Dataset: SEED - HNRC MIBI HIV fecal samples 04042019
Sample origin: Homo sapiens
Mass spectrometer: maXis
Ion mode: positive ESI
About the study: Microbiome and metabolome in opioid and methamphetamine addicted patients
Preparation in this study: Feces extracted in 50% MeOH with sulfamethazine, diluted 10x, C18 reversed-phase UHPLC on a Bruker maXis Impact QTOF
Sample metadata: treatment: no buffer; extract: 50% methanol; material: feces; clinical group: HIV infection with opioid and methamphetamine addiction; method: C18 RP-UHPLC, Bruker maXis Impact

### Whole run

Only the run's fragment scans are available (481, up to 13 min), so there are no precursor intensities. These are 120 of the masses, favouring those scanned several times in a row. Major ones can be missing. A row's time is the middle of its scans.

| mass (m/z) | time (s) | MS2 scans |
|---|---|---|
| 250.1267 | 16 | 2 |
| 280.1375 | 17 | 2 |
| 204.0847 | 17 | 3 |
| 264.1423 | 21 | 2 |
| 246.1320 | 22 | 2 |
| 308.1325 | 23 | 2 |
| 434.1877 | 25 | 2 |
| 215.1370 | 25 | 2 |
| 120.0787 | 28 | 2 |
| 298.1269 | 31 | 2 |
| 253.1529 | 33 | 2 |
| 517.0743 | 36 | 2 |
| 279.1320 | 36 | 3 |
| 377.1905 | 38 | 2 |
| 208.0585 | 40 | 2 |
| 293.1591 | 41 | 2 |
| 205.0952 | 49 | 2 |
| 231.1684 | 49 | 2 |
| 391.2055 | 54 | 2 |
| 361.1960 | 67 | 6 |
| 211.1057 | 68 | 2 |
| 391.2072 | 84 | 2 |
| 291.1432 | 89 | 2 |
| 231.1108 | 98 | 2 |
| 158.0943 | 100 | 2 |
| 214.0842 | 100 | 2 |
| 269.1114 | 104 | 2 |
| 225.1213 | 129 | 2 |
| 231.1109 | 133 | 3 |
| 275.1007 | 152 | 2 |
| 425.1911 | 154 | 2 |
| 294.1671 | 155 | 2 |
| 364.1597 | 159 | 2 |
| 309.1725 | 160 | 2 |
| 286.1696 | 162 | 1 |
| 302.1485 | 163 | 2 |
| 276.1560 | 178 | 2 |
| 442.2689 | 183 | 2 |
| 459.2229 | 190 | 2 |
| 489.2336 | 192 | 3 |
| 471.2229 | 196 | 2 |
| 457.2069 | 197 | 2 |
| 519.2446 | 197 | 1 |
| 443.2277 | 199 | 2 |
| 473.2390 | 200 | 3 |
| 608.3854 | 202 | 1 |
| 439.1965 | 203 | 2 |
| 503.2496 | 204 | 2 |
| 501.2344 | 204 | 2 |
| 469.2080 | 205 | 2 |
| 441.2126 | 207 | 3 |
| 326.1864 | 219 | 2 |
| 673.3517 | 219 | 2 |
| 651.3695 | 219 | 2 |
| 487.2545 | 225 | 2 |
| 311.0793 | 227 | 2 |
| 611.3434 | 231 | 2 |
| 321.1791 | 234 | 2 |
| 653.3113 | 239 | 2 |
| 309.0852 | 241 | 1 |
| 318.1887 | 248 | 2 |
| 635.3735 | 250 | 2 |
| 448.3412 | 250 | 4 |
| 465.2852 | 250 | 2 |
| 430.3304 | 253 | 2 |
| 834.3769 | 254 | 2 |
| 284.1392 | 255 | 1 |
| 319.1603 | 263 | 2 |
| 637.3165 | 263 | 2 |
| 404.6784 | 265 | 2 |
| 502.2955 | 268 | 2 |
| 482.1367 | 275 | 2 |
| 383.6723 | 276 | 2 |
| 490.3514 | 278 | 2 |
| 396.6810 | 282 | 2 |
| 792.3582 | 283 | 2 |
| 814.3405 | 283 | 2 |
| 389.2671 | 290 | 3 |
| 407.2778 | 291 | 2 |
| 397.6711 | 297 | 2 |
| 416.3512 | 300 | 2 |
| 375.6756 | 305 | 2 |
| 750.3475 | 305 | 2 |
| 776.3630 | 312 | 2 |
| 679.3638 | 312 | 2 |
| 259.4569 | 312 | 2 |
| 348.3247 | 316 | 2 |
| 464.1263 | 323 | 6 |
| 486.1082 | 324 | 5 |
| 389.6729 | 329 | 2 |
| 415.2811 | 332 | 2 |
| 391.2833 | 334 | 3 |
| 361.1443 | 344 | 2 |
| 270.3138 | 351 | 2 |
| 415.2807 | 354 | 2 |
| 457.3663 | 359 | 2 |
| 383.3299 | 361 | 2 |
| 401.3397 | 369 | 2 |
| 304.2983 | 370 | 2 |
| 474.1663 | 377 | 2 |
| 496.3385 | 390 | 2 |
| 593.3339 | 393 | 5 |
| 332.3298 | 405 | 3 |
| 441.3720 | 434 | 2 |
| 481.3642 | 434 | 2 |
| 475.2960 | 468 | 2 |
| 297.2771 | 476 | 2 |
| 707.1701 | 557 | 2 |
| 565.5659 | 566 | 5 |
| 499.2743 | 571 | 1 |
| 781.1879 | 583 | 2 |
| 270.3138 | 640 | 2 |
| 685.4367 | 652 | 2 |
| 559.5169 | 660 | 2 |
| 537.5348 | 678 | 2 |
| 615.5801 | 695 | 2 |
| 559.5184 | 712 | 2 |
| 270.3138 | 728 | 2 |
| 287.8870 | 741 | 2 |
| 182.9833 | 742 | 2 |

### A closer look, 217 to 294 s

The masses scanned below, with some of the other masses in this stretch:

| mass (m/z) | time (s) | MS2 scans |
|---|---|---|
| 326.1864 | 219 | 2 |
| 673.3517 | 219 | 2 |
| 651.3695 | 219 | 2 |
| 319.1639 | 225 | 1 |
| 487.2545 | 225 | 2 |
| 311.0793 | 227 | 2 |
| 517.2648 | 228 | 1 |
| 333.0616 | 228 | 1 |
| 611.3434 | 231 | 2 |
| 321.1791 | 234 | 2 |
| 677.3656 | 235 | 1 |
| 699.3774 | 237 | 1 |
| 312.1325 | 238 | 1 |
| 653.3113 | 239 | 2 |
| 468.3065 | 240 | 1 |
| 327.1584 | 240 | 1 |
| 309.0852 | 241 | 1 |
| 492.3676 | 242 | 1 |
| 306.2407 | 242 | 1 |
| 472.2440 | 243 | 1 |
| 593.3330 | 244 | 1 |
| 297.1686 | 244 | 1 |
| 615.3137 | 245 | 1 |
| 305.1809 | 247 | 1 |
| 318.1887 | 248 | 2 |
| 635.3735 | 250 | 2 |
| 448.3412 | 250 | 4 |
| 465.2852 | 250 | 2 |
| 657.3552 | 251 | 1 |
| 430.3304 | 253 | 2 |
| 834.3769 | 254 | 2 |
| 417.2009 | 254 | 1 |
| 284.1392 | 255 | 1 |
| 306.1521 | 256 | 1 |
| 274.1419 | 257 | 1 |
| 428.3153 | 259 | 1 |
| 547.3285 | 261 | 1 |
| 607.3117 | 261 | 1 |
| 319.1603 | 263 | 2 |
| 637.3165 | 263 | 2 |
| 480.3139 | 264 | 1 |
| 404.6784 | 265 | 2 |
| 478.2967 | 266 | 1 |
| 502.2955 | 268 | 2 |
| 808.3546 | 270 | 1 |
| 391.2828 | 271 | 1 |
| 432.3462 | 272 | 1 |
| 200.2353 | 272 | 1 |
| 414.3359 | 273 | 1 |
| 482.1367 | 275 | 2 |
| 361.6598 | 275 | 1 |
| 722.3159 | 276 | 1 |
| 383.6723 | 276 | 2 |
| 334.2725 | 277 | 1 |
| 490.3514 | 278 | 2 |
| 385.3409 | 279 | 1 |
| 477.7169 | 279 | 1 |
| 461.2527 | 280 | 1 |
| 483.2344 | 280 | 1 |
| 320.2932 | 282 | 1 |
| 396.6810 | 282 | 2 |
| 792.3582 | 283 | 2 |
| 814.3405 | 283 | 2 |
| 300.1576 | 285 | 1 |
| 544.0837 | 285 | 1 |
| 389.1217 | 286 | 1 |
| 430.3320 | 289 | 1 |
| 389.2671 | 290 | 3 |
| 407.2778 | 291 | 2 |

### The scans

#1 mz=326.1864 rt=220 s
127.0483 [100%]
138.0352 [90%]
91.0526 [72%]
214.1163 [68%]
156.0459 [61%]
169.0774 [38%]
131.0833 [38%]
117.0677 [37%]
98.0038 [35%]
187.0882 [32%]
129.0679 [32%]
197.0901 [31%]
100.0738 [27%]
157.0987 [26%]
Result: Small ions: 157.0987 C12H13+, 131.0833 C10H11+, 129.0679 C10H9+, 127.0483 C5H7N2O2+, 91.0526 C7H7+. Often a marker: 91.0526 (benzyl or tropylium); isomers are possible. Formula: undetermined. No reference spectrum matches.

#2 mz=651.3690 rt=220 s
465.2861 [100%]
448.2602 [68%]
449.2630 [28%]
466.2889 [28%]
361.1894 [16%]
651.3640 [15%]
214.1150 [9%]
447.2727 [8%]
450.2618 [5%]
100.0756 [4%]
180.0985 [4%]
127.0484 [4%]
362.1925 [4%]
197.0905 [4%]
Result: Likely formula C35H50N6O4S ([M+H]+, ion C35H51N6O4S+).
Peak assignments:
  m/z 651.3640 C35H51N6O4S+ (precursor)
  m/z 127.0484 C5H7N2O2+
  m/z 100.0756 C5H10NO+
Chance of each structure for C35H50N6O4S [M+H]+:
  0.27 CC(CO)c1nc(CN(C)C(=O)NC(CCN2CCOCC2)C(=O)NC(CCC(N)Cc2ccccc2)Cc2ccccc2)cs1
  0.07 CN(Cc1csc(C(C)(C)O)n1)C(=O)NC(CCN1CCOCC1)C(=O)NC(CCC(N)Cc1ccccc1)Cc1ccccc1
  0.66 none of these

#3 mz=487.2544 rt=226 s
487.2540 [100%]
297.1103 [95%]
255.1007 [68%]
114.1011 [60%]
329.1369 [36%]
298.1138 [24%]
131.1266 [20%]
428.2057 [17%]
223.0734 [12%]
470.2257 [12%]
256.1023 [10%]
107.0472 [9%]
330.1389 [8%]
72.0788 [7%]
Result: Mass differences fit NH3 to 470.2257. Small ions: 131.1266 C5H15N4+. Tentative formulas, best first: C25H35N4O6+ 0.23. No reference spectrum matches.

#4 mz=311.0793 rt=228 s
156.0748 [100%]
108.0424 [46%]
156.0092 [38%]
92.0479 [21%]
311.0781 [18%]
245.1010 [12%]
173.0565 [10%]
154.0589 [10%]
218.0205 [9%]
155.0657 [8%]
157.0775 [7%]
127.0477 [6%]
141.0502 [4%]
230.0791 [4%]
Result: Likely Sulfadimethoxine, COc1cc(NS(=O)(=O)c2ccc(N)cc2)nc(OC)n1 (C12H14N4O4S, [M+H]+). Class: Benzene and substituted derivatives.
Peak assignments:
  m/z 311.0781 C12H15N4O4S+ (precursor)
  m/z 245.1010 C12H13N4O2+ (H2O2S lost)
  m/z 218.0205 C6H8N3O4S+ from *S(=O)(=O)Nc1cc(OC)nc(OC)n1
  m/z 173.0565 C9H7N3O+•
  m/z 156.0748 C6H10N3O2+ from *Nc1cc(OC)nc(OC)n1
  m/z 156.0092 C6H6NO2S+ from *S(=O)(=O)c1ccc(N)cc1
  m/z 154.0589 C6H8N3O2+ from *Nc1cc(OC)nc(OC)n1
  m/z 108.0424 C6H6NO+
  m/z 92.0479 C6H6N+ from *c1ccc(N)cc1
Chance of each structure for C12H14N4O4S [M+H]+:
  0.79 Sulfadimethoxine, COc1cc(NS(=O)(=O)c2ccc(N)cc2)nc(OC)n1
  0.09 sulphamoprine, COc1cc(OC)nc(NS(=O)(=O)c2ccc(N)cc2)n1
  0.05 Sulfadoxine, COc1ncnc(NS(=O)(=O)c2ccc(N)cc2)c1OC
  0.07 none of these

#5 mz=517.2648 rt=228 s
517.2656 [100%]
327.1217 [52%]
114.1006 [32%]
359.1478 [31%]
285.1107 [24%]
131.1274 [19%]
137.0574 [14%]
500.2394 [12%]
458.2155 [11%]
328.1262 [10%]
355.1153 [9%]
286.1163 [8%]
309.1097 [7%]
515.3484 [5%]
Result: Small ions: 131.1274 C5H15N4+, 114.1006 C5H12N3+. Tentative formulas, best first: C23H41N4O7S+ 0.20. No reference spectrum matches.

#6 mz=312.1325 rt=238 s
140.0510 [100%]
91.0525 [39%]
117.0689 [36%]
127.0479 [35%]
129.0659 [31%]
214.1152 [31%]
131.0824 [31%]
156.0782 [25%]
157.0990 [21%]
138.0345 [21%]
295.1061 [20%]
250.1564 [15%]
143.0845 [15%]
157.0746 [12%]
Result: Ion formula probably C17H18N3O3+.

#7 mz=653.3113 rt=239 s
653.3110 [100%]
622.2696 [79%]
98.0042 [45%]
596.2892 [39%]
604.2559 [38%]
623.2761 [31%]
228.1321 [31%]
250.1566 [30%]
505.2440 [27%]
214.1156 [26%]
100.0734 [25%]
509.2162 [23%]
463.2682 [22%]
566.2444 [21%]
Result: Formula: undetermined. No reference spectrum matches.

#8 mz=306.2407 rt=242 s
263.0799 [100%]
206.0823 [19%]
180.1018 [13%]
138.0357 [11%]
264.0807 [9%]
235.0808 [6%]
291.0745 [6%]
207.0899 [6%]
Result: Ion formula probably C19H32NO2+. Much of the strong signal is not assigned to this ion.

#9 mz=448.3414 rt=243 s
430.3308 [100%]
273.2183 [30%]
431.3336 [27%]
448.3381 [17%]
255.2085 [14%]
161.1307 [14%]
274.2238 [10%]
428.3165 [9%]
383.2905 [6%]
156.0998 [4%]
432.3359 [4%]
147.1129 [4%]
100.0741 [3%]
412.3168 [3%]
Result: Composition C27H46NO4+; not identified further.

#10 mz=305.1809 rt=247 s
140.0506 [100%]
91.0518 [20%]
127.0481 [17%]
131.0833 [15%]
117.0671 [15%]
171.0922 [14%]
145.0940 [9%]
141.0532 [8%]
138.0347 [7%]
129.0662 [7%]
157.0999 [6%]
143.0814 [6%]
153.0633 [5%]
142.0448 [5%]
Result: Small ions: 127.0481 C5H7N2O2+. Formula: undetermined. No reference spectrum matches.

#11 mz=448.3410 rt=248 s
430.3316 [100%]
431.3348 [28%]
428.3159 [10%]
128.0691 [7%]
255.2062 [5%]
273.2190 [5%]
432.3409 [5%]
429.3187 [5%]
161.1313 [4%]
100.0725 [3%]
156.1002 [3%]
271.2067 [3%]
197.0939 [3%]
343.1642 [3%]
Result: Composition C27H46NO4+; not identified further.

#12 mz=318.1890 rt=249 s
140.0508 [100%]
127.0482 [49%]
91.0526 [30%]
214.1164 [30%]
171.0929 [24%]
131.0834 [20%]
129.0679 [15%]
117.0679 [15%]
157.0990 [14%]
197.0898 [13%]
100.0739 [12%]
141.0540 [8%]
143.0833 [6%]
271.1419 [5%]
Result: Small ions: 127.0482 C5H7N2O2+, 117.0679 C9H9+, 91.0526 C7H7+. Often a marker: 91.0526 (benzyl or tropylium); isomers are possible. Formula: undetermined. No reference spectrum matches.

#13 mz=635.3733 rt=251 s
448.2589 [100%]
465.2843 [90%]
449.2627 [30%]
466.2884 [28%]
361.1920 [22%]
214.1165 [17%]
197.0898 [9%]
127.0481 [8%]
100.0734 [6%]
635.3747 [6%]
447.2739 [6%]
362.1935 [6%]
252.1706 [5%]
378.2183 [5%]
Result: Likely CC(C)c1nc(CN(C)C(=O)NC(CCN2CCOCC2)C(=O)NC(CCC(N)Cc2ccccc2)Cc2ccccc2)cs1 (C35H50N6O3S, [M+H]+).
Peak assignments:
  m/z 214.1165 C9H16N3O3+
  m/z 197.0898 C9H13N2O3+
  m/z 127.0481 C5H7N2O2+
Chance of each structure for C35H50N6O3S [M+H]+:
  0.77 CC(C)c1nc(CN(C)C(=O)NC(CCN2CCOCC2)C(=O)NC(CCC(N)Cc2ccccc2)Cc2ccccc2)cs1
  0.23 none of these

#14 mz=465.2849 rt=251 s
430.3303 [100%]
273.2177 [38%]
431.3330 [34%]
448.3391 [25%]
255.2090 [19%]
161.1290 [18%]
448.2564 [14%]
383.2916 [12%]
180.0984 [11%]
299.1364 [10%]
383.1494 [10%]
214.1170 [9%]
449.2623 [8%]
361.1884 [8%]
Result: Ion formula probably C27H37N4O3+. This scan alone may not settle the call. Much of the strong signal is not assigned to this ion.

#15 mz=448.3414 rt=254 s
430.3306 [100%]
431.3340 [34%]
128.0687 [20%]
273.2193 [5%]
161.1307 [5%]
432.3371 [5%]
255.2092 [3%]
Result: Composition C27H46NO4+; not identified further.

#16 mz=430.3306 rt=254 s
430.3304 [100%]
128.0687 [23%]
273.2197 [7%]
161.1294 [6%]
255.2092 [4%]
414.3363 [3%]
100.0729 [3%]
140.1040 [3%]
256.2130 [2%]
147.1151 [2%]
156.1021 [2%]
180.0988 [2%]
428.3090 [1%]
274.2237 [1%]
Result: Tentative formulas, best first: C27H44NO3+ 0.93. Assuming C27H44NO3+: peaks explained: 273.2197 C19H29O+, 255.2092 C19H27+, 180.0988 C10H14NO2+, 147.1151 C11H15+, 128.0687 C6H10NO2+. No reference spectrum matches.

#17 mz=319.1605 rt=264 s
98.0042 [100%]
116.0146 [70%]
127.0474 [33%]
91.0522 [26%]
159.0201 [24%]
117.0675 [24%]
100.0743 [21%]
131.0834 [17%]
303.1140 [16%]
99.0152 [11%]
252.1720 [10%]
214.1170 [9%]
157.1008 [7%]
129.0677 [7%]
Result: Small ions: 131.0834 C10H11+. Formula: undetermined. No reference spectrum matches.

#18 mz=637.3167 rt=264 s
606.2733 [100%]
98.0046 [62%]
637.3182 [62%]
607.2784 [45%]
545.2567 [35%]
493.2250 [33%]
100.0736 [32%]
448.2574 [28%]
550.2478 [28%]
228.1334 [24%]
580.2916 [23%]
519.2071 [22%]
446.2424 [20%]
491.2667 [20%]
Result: Mass differences fit CH5N to 606.2733. Formula: undetermined. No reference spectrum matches.

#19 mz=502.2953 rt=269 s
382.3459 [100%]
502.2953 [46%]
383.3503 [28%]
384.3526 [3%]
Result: Ion formula probably C27H45NNaO4S+. Another ion of the same compound would help confirm this.

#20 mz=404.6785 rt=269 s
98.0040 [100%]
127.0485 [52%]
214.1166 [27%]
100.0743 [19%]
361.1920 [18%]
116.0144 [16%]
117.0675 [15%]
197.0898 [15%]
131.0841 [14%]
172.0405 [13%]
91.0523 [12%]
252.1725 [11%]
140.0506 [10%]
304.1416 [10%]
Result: Small ions: 131.0841 C10H11+, 127.0485 C5H7N2O2+. Formula: undetermined. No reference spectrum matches.

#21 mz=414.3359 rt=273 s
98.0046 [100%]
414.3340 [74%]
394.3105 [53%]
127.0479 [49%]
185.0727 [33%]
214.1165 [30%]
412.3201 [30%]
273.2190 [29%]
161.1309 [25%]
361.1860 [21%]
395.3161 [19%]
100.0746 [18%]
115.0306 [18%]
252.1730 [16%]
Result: Composition C27H44NO2+; not identified further. This scan alone may not settle the call.

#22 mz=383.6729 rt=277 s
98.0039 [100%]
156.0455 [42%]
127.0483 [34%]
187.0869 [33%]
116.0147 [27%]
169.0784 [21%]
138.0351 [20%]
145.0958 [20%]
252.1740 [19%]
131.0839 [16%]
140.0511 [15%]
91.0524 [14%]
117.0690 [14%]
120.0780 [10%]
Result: Small ions: 131.0839 C10H11+, 127.0483 C5H7N2O2+, 117.0690 C9H9+. Formula: undetermined. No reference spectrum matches.

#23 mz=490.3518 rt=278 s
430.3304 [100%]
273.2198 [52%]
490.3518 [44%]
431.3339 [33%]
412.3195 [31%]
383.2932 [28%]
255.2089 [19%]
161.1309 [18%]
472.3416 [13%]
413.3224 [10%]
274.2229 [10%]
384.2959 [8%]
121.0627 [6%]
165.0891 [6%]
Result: Composition C29H48NO5+; not identified further.

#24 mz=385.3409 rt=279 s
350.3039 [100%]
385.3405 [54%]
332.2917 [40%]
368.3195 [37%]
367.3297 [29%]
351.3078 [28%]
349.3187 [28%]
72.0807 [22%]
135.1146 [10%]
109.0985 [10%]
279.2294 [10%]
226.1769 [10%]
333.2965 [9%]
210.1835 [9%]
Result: Likely formula C22H44N2O3 ([M+H]+, ion C22H45N2O3+).

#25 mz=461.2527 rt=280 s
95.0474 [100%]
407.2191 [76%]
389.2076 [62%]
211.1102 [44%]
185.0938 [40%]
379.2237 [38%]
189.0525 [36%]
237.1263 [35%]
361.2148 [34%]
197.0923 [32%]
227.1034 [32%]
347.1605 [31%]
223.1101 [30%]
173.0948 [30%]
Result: Likely formula C26H36O7 ([M+H]+, ion C26H37O7+).
Peak assignments:
  m/z 407.2191 C26H31O4+ (3 H2O lost)
  m/z 389.2076 C26H29O3+
  m/z 379.2237 C25H31O3+
  m/z 347.1605 C23H23O3+
  m/z 237.1263 C17H17O+
  m/z 227.1034 C15H15O2+
  m/z 223.1101 C16H15O+
  m/z 211.1102 C15H15O+
  m/z 189.0525 C11H9O3+
  m/z 185.0938 C13H13O+
  m/z 173.0948 C12H13O+
  m/z 95.0474 C6H7O+
Chance of each structure for C26H36O7 [M+H]+:
  0.15 Tridesacetoxykhivorin, CC1(C)C(O)CC(O)C2(C)C1CC(O)C1(C)C2CCC2(C)C(c3ccoc3)OC(=O)C3OC321
  0.05 CC1(C)C(O)CC(O)C2(C)C1CC(=O)C1(C)C2CCC2(C)C(c3ccoc3)OC(=O)CC21O
  0.80 none of these

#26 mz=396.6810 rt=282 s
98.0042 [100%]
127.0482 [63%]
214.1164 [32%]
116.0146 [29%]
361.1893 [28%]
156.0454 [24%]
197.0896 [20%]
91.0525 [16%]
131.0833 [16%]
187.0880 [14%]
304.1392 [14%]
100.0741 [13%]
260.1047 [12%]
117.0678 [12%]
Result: Small ions: 131.0833 C10H11+, 127.0482 C5H7N2O2+, 91.0525 C7H7+. Often a marker: 91.0525 (benzyl or tropylium); isomers are possible. Formula: undetermined. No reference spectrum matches.

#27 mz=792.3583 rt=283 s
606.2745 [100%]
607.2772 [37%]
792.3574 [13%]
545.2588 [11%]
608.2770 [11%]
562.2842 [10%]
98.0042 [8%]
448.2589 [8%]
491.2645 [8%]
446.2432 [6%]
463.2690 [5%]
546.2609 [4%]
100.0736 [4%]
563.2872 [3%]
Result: [M+H]+ of C40H53N7O6S2; best candidate, uncertain: CN(Cc1csc(C(C)(C)O)n1)C(=O)NC(CCN1CCOCC1)C(=O)NC(CCC(Cc1ccccc1)NC(=O)OCc1cncs1)Cc1ccccc1.
Peak assignments:
  m/z 792.3574 C40H54N7O6S2+ (precursor)
  m/z 98.0042 C4H4NS+
Chance of each structure for C40H53N7O6S2 [M+H]+:
  0.60 CN(Cc1csc(C(C)(C)O)n1)C(=O)NC(CCN1CCOCC1)C(=O)NC(CCC(Cc1ccccc1)NC(=O)OCc1cncs1)Cc1ccccc1
  0.04 CC(CO)c1nc(CN(C)C(=O)NC(CCN2CCOCC2)C(=O)NC(CCC(Cc2ccccc2)NC(=O)OCc2cncs2)Cc2ccccc2)cs1 (in silico)
  0.36 none of these

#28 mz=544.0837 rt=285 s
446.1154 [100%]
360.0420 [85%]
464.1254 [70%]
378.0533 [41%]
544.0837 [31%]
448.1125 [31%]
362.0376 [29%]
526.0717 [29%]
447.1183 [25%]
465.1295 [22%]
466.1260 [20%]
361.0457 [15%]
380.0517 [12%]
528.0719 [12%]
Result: Mass differences fit H2O to 526.0717, SO3 to 464.1254. Tentative formulas, best first: C16H28NNaO14PS+ 0.28. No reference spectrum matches.

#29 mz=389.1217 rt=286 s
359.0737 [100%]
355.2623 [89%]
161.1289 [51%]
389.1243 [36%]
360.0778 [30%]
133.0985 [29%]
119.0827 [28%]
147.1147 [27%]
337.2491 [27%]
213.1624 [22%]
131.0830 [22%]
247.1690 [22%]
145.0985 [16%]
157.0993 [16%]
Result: Small ions: 157.0993 C12H13+, 147.1147 C11H15+. Formula: undetermined. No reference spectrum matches.

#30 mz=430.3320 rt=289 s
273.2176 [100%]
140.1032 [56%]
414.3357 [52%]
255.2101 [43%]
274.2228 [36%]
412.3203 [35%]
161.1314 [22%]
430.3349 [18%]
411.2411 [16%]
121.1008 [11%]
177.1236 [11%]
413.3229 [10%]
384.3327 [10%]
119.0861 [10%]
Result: Mass differences fit H2O to 412.3203. Small ions: 161.1314 C12H17+, 121.1008 C9H13+. Formula: undetermined. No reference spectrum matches.

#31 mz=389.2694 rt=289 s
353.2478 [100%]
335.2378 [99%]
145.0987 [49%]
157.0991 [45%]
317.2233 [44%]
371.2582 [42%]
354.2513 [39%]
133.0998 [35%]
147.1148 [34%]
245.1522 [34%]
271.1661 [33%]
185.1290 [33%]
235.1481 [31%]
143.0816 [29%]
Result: Composition C24H37O4+; not identified further. Class: Steroids and steroid derivatives.
Peak assignments:
  m/z 317.2233 C24H29+
  m/z 271.1661 C18H23O2+
  m/z 245.1522 C16H21O2+
  m/z 157.0991 C12H13+
  m/z 147.1148 C11H15+
  m/z 145.0987 C11H13+
  m/z 133.0998 C10H13+

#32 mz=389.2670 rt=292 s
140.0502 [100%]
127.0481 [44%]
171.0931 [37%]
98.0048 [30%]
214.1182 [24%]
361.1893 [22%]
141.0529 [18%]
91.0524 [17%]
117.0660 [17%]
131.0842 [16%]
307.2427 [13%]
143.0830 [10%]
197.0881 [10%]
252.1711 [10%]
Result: Composition C24H37O4+; not identified further. This scan alone may not settle the call. Much of the strong signal is not assigned to this ion.

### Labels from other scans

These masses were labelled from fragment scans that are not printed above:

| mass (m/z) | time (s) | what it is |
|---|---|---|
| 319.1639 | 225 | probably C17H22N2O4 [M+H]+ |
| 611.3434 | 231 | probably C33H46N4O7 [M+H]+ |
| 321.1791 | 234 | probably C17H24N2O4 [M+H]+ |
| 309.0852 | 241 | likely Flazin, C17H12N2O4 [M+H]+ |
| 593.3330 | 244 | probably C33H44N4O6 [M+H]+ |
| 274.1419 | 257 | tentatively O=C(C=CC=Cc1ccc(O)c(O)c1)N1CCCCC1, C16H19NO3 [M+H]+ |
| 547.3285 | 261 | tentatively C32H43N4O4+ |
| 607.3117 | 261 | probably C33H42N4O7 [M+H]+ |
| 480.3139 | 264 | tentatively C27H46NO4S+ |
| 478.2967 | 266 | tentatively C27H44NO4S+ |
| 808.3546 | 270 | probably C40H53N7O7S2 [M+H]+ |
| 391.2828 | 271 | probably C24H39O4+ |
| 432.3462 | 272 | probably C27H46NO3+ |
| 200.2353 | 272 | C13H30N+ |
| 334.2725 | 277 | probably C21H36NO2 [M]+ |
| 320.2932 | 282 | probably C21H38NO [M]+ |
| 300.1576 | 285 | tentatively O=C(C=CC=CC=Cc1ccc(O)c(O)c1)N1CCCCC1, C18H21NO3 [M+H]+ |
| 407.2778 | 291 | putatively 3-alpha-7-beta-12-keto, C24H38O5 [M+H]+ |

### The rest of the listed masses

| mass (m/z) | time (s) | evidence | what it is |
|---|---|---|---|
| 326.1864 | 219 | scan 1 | unlabelled |
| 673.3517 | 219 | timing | probably [M+Na]+ of the molecule that gives 651.3695 (C35H50N6O4S) |
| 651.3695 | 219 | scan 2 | probably C35H50N6O4S [M+H]+ |
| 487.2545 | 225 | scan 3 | unlabelled |
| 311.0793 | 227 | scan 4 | likely Sulfadimethoxine, C12H14N4O4S [M+H]+, often an added standard |
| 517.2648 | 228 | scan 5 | unlabelled |
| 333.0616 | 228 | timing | probably [M+Na]+ of the molecule that gives 311.0793 (likely Sulfadimethoxine), often an added standard |
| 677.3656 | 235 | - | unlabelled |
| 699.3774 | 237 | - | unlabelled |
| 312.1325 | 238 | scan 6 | tentatively C17H18N3O3+ |
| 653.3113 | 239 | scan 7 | unlabelled |
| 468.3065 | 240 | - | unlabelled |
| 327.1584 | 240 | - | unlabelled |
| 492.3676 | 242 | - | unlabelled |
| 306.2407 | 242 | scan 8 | tentatively C19H32NO2+ (the spectrum may be mixed) |
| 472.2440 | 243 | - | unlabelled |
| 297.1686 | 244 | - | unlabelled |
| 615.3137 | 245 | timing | probably [M+Na]+ of the molecule that gives 593.3330 (C33H44N4O6) |
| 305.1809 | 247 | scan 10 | unlabelled |
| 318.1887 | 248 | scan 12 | unlabelled |
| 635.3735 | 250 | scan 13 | likely CC(C)c1nc(CN(C)C(=O)NC(CCN2CCOCC2)C(=O)NC(CCC(N)Cc2ccccc2)Cc2ccccc2)cs1, C35H50N6O3S [M+H]+ |
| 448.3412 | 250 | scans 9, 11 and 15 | probably C27H46NO4+ |
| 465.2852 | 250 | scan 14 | tentatively C27H37N4O3+ (the spectrum may be mixed) |
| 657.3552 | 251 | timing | probably [M+Na]+ of the molecule that gives 635.3735 (C35H50N6O3S) |
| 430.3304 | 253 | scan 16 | unlabelled |
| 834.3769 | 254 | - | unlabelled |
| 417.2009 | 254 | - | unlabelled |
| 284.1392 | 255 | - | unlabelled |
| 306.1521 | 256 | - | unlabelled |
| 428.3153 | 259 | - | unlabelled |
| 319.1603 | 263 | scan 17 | unlabelled |
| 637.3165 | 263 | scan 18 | unlabelled |
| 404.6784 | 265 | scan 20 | unlabelled |
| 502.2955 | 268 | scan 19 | tentatively C27H45NNaO4S+ |
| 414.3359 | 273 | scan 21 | probably C27H44NO2+ |
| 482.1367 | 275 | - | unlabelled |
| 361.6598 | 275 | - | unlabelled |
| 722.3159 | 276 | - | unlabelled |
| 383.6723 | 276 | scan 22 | unlabelled |
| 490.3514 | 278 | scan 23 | probably C29H48NO5+ |
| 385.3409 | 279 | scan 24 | probably C22H44N2O3 [M+H]+ |
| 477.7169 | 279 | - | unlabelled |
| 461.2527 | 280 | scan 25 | probably C26H36O7 [M+H]+ |
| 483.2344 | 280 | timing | probably [M+Na]+ of the molecule that gives 461.2527 (C26H36O7) |
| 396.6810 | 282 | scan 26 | unlabelled |
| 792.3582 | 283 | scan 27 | tentatively CN(Cc1csc(C(C)(C)O)n1)C(=O)NC(CCN1CCOCC1)C(=O)NC(CCC(Cc1ccccc1)NC(=O)OCc1cncs1)Cc1ccccc1, C40H53N7O6S2 [M+H]+ |
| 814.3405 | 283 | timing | probably [M+Na]+ of the molecule that gives 792.3582 (C40H53N7O6S2) |
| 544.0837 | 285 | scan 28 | unlabelled |
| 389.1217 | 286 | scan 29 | unlabelled |
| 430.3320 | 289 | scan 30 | unlabelled |
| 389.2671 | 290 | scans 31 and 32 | C24H37O4+ |

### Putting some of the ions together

- At 219 s, 2 masses probably come from one molecule, C35H50N6O4S: 651.3695 [M+H]+ and 673.3517 [M+Na]+.
- At 227 s, 2 masses probably come from one molecule, likely Sulfadimethoxine (C12H14N4O4S), often an added standard: 311.0793 [M+H]+ and 333.0616 [M+Na]+.
- At 244 s, 2 masses probably come from one molecule, C33H44N4O6: 593.3330 [M+H]+ and 615.3137 [M+Na]+.
- At 250 s, 2 masses probably come from one molecule, likely CC(C)c1nc(CN(C)C(=O)NC(CCN2CCOCC2)C(=O)NC(CCC(N)Cc2ccccc2)Cc2ccccc2)cs1 (C35H50N6O3S): 635.3735 [M+H]+ and 657.3552 [M+Na]+.
- At 280 s, 2 masses probably come from one molecule, C26H36O7: 461.2527 [M+H]+ and 483.2344 [M+Na]+.
- At 283 s, 2 masses probably come from one molecule, tentatively CN(Cc1csc(C(C)(C)O)n1)C(=O)NC(CCN1CCOCC1)C(=O)NC(CCC(Cc1ccccc1)NC(=O)OCc1cncs1)Cc1ccccc1 (C40H53N7O6S2): 792.3582 [M+H]+ and 814.3405 [M+Na]+.